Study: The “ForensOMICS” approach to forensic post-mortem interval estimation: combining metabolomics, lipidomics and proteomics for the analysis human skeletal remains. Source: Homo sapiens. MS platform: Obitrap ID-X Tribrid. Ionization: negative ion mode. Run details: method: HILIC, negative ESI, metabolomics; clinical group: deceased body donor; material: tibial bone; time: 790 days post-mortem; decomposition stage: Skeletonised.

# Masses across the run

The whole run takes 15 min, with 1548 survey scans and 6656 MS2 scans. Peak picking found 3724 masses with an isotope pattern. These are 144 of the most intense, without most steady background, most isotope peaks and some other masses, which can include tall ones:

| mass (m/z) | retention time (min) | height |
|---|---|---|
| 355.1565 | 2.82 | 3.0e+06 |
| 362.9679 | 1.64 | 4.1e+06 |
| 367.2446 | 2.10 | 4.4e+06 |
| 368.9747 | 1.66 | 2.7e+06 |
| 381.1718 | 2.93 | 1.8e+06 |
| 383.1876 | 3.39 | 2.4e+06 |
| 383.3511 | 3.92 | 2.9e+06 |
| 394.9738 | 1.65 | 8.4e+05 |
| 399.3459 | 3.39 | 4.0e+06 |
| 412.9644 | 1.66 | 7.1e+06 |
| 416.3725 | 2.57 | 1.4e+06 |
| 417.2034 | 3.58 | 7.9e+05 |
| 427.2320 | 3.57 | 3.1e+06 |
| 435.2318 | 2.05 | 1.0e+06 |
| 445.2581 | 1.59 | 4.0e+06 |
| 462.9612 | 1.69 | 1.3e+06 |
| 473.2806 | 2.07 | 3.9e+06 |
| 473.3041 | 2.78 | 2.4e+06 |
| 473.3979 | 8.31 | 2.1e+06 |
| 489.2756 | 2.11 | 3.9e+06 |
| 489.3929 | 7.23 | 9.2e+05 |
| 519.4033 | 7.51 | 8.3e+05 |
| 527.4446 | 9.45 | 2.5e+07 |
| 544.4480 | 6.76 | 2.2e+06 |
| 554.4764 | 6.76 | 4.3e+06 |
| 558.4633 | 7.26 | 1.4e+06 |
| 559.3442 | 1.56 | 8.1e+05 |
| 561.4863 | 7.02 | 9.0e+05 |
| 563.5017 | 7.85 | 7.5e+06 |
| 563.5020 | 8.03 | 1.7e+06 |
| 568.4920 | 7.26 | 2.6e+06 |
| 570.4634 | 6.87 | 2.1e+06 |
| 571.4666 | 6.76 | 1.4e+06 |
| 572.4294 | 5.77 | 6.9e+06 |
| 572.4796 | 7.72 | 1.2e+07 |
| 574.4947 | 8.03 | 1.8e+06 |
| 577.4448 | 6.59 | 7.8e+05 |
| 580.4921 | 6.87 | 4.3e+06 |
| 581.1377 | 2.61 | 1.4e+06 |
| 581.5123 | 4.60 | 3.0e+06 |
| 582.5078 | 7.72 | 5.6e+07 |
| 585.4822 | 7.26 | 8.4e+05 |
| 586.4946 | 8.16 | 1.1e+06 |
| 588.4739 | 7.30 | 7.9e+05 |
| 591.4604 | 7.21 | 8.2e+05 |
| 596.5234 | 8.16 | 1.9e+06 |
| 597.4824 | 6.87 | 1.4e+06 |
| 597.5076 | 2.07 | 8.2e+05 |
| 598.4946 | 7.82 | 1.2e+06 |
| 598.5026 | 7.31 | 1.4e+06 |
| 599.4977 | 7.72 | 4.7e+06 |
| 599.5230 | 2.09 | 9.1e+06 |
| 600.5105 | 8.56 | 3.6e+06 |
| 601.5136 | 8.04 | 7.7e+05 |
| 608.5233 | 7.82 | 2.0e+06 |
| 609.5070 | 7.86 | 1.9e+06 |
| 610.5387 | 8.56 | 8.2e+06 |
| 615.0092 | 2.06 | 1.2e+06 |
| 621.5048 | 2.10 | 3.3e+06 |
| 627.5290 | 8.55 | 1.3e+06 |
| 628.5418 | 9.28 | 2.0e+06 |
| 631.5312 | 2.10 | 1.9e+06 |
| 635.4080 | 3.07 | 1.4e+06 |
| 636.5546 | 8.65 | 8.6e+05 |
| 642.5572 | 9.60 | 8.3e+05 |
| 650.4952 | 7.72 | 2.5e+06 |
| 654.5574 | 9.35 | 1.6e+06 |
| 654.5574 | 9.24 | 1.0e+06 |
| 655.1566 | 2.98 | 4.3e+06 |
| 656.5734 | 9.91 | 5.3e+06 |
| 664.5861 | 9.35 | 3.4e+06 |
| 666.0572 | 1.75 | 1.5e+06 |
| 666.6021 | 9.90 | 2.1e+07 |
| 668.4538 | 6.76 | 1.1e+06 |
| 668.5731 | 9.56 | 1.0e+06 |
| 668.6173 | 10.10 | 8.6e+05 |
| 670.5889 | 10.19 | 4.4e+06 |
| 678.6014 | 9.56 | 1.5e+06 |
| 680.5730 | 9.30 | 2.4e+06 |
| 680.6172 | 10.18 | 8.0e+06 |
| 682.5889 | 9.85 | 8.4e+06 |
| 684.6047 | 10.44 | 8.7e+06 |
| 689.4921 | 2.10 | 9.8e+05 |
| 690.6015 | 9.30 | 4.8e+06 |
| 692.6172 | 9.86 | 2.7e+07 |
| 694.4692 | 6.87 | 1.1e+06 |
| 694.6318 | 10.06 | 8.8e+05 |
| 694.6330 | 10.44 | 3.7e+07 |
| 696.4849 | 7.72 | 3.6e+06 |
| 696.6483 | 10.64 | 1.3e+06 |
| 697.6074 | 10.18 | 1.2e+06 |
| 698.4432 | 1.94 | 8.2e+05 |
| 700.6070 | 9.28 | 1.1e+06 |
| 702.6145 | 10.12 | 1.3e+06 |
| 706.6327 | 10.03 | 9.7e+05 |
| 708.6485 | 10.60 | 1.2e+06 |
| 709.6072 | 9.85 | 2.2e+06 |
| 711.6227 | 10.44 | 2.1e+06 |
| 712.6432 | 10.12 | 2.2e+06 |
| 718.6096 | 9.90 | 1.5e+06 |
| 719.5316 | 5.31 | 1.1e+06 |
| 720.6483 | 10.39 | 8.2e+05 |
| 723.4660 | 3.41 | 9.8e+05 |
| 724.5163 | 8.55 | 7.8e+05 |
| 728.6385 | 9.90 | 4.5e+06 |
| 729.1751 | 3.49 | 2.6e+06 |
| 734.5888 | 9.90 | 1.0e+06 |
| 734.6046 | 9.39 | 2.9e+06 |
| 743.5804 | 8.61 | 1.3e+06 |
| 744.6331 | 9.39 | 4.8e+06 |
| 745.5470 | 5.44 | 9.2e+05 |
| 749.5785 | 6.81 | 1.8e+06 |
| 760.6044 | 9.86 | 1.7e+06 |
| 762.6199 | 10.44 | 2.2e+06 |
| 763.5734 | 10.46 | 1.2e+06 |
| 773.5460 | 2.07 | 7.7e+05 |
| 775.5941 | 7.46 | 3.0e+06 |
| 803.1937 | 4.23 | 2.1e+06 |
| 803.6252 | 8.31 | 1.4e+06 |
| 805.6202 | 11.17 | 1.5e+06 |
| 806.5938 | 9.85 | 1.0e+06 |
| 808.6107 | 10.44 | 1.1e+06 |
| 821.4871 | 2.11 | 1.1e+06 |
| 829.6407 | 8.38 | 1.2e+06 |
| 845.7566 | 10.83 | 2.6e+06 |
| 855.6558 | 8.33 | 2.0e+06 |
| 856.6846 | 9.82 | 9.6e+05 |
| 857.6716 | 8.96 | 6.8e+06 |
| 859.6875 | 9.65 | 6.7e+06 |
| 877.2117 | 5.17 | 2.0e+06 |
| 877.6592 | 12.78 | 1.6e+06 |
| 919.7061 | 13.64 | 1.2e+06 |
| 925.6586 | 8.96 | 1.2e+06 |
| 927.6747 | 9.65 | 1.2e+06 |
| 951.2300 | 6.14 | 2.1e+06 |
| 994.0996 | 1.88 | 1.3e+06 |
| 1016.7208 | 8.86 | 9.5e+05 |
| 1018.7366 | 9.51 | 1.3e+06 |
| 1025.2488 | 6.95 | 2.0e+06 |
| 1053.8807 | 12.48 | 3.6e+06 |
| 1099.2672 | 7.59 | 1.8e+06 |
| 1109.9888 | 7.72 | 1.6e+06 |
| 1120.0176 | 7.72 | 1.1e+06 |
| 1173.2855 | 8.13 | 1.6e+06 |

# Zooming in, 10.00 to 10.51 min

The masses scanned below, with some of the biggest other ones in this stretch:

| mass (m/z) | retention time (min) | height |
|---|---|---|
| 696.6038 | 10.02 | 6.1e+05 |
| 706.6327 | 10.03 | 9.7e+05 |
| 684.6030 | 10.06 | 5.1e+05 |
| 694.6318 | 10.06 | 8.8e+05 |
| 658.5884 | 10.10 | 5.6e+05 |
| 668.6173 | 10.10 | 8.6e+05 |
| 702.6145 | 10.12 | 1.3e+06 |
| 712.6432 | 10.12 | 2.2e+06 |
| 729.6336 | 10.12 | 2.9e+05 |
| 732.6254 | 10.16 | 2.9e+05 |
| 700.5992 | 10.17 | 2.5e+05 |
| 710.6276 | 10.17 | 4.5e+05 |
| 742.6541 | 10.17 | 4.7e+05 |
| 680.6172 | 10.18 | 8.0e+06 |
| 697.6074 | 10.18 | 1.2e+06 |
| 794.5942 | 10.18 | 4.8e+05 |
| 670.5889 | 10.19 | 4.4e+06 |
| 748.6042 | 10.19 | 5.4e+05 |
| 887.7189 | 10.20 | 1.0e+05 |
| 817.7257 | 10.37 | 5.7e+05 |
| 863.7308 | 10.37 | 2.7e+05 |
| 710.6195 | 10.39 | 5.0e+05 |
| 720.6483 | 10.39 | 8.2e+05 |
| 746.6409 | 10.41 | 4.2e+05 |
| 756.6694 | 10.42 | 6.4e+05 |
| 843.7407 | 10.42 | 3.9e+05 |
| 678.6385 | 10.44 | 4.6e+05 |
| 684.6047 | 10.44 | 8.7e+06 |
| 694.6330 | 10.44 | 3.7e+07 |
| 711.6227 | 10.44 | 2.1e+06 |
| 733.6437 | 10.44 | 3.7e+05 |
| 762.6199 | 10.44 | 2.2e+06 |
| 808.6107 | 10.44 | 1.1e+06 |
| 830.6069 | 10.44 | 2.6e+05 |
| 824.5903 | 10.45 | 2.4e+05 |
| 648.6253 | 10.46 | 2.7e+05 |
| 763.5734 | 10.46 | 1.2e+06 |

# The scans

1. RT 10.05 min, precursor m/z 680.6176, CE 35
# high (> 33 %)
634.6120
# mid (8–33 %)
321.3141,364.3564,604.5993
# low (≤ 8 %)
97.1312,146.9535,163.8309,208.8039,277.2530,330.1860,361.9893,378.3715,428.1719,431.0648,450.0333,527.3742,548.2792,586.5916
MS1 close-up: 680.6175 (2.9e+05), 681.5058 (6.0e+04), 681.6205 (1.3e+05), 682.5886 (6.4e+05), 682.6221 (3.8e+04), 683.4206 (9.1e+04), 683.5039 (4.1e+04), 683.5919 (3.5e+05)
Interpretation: The ion is C42H82NO5-. (p = 1.00). Class: Sphingolipids.
Annotated peaks: 277.2530 = C19H33O-; 321.3141 = C22H41O-; 364.3564 = C24H46NO-; 378.3715 = C25H48NO-; 586.5916 = C40H76NO- (C2H6O4 lost); 604.5993 = C40H78NO2- (C2H4O3 lost); 634.6120 = C41H80NO3- (CH2O2 lost)

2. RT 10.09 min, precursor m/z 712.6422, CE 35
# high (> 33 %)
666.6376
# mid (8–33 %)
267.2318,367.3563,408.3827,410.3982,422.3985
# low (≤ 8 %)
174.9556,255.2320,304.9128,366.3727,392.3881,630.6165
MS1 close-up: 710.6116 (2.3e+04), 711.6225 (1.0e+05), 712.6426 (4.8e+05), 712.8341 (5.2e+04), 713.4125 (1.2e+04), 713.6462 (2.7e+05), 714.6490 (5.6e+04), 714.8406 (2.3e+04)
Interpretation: The ion is C43H86NO6-. (p = 1.00). Class: Sphingolipids.
Annotated peaks: 255.2320 = C16H31O2-; 267.2318 = C17H31O2-; 366.3727 = C24H48NO-; 367.3563 = C24H47O2-; 392.3881 = C26H50NO-; 408.3827 = C26H50NO2-; 410.3982 = C26H52NO2-; 422.3985 = C27H52NO2-; 630.6165 = C42H80NO2-; 666.6376 = C42H84NO4- (CH2O2 lost)

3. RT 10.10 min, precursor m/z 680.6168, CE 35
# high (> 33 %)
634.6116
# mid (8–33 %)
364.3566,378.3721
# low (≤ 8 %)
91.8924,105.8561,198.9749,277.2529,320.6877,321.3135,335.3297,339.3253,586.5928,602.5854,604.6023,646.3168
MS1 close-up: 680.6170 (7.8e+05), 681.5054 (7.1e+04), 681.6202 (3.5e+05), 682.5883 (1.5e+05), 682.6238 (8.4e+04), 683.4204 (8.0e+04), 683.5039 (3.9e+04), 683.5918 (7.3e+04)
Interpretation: The ion is C42H82NO5-. (p = 1.00).
Annotated peaks: 321.3135 = C22H41O-; 335.3297 = C23H43O-; 364.3566 = C24H46NO-; 378.3721 = C25H48NO-; 586.5928 = C40H76NO- (C2H6O4 lost); 602.5854 = C40H76NO2- (C2H6O3 lost); 604.6023 = C40H78NO2- (C2H4O3 lost); 634.6116 = C41H80NO3- (CH2O2 lost)

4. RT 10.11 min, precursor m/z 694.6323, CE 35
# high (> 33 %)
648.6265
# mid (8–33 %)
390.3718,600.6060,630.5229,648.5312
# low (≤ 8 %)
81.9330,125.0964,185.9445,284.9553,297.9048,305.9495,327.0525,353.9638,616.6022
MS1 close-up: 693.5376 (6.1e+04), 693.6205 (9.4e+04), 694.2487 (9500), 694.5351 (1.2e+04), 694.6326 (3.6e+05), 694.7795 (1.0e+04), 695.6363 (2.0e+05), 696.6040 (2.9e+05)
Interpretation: The ion is C43H84NO5-. (p = 0.99).
Annotated peaks: 125.0964 = C8H13O-; 390.3718 = C26H48NO-; 600.6060 = C41H78NO- (C2H6O4 lost); 616.6022 = C41H78NO2- (C2H6O3 lost); 648.6265 = C42H82NO3- (CH2O2 lost)

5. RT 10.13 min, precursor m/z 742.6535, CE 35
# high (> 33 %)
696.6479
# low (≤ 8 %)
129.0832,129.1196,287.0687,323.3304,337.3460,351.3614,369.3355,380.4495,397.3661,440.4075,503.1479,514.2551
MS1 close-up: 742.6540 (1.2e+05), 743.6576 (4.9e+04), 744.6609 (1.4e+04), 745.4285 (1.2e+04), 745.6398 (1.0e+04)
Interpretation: The ion is C44H88NO7-. (p = 1.00). Class: Sphingolipids.
Annotated peaks: 351.3614 = C24H47O-; 397.3661 = C25H49O3-; 696.6479 = C43H86NO5- (CH2O2 lost)

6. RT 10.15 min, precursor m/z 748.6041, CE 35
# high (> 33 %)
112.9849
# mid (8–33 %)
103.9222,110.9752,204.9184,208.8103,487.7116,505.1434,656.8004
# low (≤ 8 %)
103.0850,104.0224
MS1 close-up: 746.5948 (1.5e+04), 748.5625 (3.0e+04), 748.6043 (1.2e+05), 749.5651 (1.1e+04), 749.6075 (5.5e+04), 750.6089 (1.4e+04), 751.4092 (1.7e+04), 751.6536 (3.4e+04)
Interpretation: Comes out with scan 1, and the two masses fit one molecule, C41H81NO3, as [M+HCOO]- there and [M+HCOO+HCOONa]- here. So this ion is probably C43H83NNaO7-.
Annotated peaks: 112.9849 = C2H2NaO4-

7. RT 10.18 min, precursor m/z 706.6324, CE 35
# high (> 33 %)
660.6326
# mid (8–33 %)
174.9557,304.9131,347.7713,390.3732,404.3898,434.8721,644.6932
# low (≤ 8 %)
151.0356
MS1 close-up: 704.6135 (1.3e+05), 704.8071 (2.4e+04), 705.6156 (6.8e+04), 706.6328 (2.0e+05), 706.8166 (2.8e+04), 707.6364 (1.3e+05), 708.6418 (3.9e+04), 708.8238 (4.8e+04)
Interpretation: Ion C44H84NO5-, likely [M+HCOO]- of C43H83NO3; structure open. (p = 0.94).
Annotated peaks: 390.3732 = C26H48NO-; 404.3898 = C27H50NO-; 660.6326 = C43H82NO3- (CH2O2 lost)

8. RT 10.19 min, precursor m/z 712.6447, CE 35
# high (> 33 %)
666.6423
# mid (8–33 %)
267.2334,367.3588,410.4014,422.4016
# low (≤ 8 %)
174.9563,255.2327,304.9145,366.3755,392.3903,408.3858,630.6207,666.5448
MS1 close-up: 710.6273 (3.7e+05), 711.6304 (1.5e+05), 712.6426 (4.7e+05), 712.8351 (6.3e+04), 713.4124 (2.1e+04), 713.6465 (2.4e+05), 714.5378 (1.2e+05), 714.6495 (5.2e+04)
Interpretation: The ion is C43H86NO6-. (p = 1.00). Class: Sphingolipids.
Annotated peaks: 267.2334 = C17H31O2-; 366.3755 = C24H48NO-; 367.3588 = C24H47O2-; 408.3858 = C26H50NO2-; 410.4014 = C26H52NO2-; 422.4016 = C27H52NO2-; 666.6423 = C42H84NO4- (CH2O2 lost)

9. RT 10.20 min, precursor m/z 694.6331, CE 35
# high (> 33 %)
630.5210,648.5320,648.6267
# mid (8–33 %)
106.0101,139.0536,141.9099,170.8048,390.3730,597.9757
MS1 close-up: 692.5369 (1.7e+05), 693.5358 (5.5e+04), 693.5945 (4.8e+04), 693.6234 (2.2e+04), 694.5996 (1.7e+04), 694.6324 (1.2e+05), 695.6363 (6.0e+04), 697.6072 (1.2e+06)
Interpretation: The ion is C43H84NO5-. (p = 0.99). Class: Sphingolipids.
Annotated peaks: 139.0536 = C11H7-; 390.3730 = C26H48NO-; 648.6267 = C42H82NO3- (CH2O2 lost)

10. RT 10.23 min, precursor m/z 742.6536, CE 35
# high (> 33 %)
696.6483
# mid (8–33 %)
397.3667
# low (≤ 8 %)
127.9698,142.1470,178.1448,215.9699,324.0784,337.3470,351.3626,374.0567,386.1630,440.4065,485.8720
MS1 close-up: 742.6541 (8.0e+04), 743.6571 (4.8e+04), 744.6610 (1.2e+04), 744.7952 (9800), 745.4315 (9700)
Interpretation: The ion is C44H88NO7-. (p = 1.00). Class: Sphingolipids.
Annotated peaks: 337.3470 = C23H45O-; 351.3626 = C24H47O-; 397.3667 = C25H49O3-; 440.4065 = C27H54NO3-; 696.6483 = C43H86NO5- (CH2O2 lost)

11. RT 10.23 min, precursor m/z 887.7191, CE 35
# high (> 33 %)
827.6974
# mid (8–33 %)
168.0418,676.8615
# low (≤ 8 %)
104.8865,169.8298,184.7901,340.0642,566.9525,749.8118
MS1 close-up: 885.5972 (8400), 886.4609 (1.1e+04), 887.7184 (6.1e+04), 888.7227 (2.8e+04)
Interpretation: sphingomyelin; SM 44:1;O2; C49H99N2O6P; [M+HCOO]-.
Annotated peaks: 168.0418 = C4H11NO4P-; 827.6974 = C48H96N2O6P- (C2H4O2 lost)

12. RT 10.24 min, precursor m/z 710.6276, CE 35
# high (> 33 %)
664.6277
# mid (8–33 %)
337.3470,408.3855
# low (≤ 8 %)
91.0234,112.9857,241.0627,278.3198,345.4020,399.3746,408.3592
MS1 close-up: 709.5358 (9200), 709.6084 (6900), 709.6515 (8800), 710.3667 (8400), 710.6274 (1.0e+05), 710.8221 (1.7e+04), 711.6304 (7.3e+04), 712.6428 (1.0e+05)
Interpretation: The ion is C43H84NO6-. (p = 1.00).
Annotated peaks: 337.3470 = C23H45O-; 408.3855 = C26H50NO2-; 664.6277 = C42H82NO4- (CH2O2 lost)

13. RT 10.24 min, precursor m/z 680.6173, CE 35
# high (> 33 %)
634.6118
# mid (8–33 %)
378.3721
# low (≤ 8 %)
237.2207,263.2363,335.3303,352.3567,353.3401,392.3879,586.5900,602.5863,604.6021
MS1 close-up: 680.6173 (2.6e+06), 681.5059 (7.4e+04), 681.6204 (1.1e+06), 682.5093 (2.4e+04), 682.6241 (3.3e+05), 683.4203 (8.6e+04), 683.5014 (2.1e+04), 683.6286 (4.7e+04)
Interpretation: The ion is C42H82NO5-. (p = 1.00). Class: Sphingolipids.
Annotated peaks: 335.3303 = C23H43O-; 352.3567 = C23H46NO-; 378.3721 = C25H48NO-; 392.3879 = C26H50NO-; 604.6021 = C40H78NO2- (C2H4O3 lost); 634.6118 = C41H80NO3- (CH2O2 lost)

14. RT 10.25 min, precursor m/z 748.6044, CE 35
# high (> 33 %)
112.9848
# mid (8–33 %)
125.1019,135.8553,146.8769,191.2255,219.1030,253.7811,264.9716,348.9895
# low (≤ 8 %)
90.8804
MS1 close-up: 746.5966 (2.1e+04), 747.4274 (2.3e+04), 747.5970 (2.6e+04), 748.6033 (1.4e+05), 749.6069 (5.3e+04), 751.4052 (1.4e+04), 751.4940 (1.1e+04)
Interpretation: This mass peaks at the same time as that of scan 1, and the two masses fit one molecule, C41H81NO3, as [M+HCOO]- there and [M+HCOO+HCOONa]- here. So this ion is probably C43H83NNaO7-.
Annotated peaks: 112.9848 = C2H2NaO4-; 219.1030 = C13H15O3-

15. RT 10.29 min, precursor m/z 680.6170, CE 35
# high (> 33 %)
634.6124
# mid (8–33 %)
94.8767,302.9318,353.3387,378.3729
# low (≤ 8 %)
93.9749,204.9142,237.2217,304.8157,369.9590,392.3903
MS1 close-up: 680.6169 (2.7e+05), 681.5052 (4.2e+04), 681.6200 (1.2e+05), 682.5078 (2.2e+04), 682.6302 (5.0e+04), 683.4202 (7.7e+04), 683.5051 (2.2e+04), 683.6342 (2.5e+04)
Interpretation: The ion is C42H82NO5-. (p = 1.00). Class: Sphingolipids.
Annotated peaks: 237.2217 = C16H29O-; 353.3387 = C23H45O2-; 378.3729 = C25H48NO-; 392.3903 = C26H50NO-; 634.6124 = C41H80NO3- (CH2O2 lost)

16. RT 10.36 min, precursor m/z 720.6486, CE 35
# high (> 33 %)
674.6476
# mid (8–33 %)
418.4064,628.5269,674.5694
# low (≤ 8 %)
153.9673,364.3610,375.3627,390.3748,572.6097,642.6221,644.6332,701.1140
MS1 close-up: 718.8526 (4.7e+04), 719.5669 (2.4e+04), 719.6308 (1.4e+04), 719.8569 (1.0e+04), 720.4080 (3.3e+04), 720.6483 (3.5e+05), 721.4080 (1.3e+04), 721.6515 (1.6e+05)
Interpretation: The ion is C45H86NO5-. (p = 1.00). Class: Sphingolipids.
Annotated peaks: 375.3627 = C26H47O-; 390.3748 = C26H48NO-; 418.4064 = C28H52NO-; 572.6097 = C40H78N-; 642.6221 = C43H80NO2- (C2H6O3 lost); 644.6332 = C43H82NO2- (C2H4O3 lost); 674.6476 = C44H84NO3- (CH2O2 lost)

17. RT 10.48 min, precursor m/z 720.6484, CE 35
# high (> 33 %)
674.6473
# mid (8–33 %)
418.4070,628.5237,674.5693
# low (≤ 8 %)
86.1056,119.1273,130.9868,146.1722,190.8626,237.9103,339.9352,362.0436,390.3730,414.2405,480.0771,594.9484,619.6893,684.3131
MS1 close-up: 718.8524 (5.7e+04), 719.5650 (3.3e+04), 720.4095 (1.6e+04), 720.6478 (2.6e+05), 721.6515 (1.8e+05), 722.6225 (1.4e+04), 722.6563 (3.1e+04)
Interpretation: The ion is C45H86NO5-. (p = 0.92).
Annotated peaks: 390.3730 = C26H48NO-; 418.4070 = C28H52NO-; 674.6473 = C44H84NO3- (CH2O2 lost)

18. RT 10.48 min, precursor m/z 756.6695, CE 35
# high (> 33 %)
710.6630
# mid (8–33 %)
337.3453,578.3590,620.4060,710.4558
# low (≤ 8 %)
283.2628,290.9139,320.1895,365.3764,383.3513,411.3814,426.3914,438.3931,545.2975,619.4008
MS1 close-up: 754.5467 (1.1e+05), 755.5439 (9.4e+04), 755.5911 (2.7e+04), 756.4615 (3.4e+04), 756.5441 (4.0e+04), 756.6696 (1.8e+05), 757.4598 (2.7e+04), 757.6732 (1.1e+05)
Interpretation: The ion is C45H90NO7-. (p = 1.00).
Annotated peaks: 337.3453 = C23H45O-; 365.3764 = C25H49O-; 383.3513 = C24H47O3-; 411.3814 = C26H51O3-; 438.3931 = C27H52NO3-; 710.6630 = C44H88NO5- (CH2O2 lost)

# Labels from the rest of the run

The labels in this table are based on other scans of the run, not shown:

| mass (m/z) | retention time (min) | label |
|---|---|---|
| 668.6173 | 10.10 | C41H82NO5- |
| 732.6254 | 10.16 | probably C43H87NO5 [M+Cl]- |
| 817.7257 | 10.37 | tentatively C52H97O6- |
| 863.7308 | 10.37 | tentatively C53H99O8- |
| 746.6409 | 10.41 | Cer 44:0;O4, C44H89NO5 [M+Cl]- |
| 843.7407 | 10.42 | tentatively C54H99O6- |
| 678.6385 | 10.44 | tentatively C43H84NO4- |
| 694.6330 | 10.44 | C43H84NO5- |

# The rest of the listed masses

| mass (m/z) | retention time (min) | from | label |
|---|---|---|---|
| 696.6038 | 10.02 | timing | probably [M+Cl]- of the molecule that gives 706.6327 (C43H83NO3) |
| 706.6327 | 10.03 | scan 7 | probably C43H83NO3 [M+HCOO]- |
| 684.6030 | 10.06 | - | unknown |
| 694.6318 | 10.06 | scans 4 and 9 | C43H84NO5- |
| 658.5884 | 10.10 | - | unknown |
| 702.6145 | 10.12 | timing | probably [M+Cl]- of the molecule that gives 712.6432 (C42H85NO4) |
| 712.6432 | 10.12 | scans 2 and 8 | C43H86NO6-, which with 702.6145 and 729.6336 fits [M+HCOO]- of C42H85NO4 |
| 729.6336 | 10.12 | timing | probably [M+NO3]- of the molecule that gives 712.6432 (C42H85NO4) |
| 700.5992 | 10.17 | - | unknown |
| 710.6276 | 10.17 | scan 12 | C43H84NO6- |
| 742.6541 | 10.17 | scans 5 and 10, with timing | probably [M+HCOO]- of the molecule that gives 732.6254 (C43H87NO5) |
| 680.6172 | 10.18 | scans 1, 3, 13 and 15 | C42H82NO5-, which with 670.5889, 697.6074 and 748.6042 fits [M+HCOO]- of C41H81NO3 |
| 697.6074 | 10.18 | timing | probably [M+NO3]- of the molecule that gives 680.6172 (C41H81NO3) |
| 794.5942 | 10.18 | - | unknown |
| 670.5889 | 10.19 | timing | probably [M+Cl]- of the molecule that gives 680.6172 (C41H81NO3) |
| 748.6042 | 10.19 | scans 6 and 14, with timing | probably [M+HCOO+HCOONa]- of the molecule that gives 680.6172 (C41H81NO3) |
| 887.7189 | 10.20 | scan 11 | SM 44:1;O2, C49H99N2O6P [M+HCOO]- |
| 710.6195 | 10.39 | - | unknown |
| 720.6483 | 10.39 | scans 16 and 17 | C45H86NO5- |
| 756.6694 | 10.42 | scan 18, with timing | probably [M+HCOO]- of the molecule that gives 746.6409 (Cer 44:0;O4) |
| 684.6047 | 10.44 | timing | probably [M+Cl]- of the molecule that gives 694.6330 (C42H83NO3) |
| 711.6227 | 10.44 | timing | probably [M+NO3]- of the molecule that gives 694.6330 (C42H83NO3) |
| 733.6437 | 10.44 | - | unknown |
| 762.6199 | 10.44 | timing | probably [M+HCOO+HCOONa]- of the molecule that gives 694.6330 (C42H83NO3) |
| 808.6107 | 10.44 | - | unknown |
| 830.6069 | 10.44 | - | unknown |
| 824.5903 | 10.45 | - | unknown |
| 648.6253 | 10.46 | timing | probably [M-H]- of the molecule that gives 694.6330 (C42H83NO3) |
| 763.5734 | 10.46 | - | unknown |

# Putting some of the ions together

- At 10.03 min, 2 masses probably come from one molecule, C43H83NO3: 706.6327 [M+HCOO]- and 696.6038 [M+Cl]-.
- At 10.12 min, 3 masses probably come from one molecule, C42H85NO4: 712.6432 [M+HCOO]-, 702.6145 [M+Cl]- and 729.6336 [M+NO3]-.
- At 10.16 min, 2 masses probably come from one molecule, C43H87NO5: 732.6254 [M+Cl]- and 742.6541 [M+HCOO]-.
- At 10.18 min, 4 masses probably come from one molecule, C41H81NO3: 680.6172 [M+HCOO]-, 670.5889 [M+Cl]-, 697.6074 [M+NO3]- and 748.6042 [M+HCOO+HCOONa]-.
- At 10.41 min, 2 masses probably come from one molecule, Cer 44:0;O4 (C44H89NO5): 746.6409 [M+Cl]- and 756.6694 [M+HCOO]-.
- At 10.44 min, 5 masses probably come from one molecule, C42H83NO3: 694.6330 [M+HCOO]-, 648.6253 [M-H]-, 684.6047 [M+Cl]-, 711.6227 [M+NO3]- and 762.6199 [M+HCOO+HCOONa]-.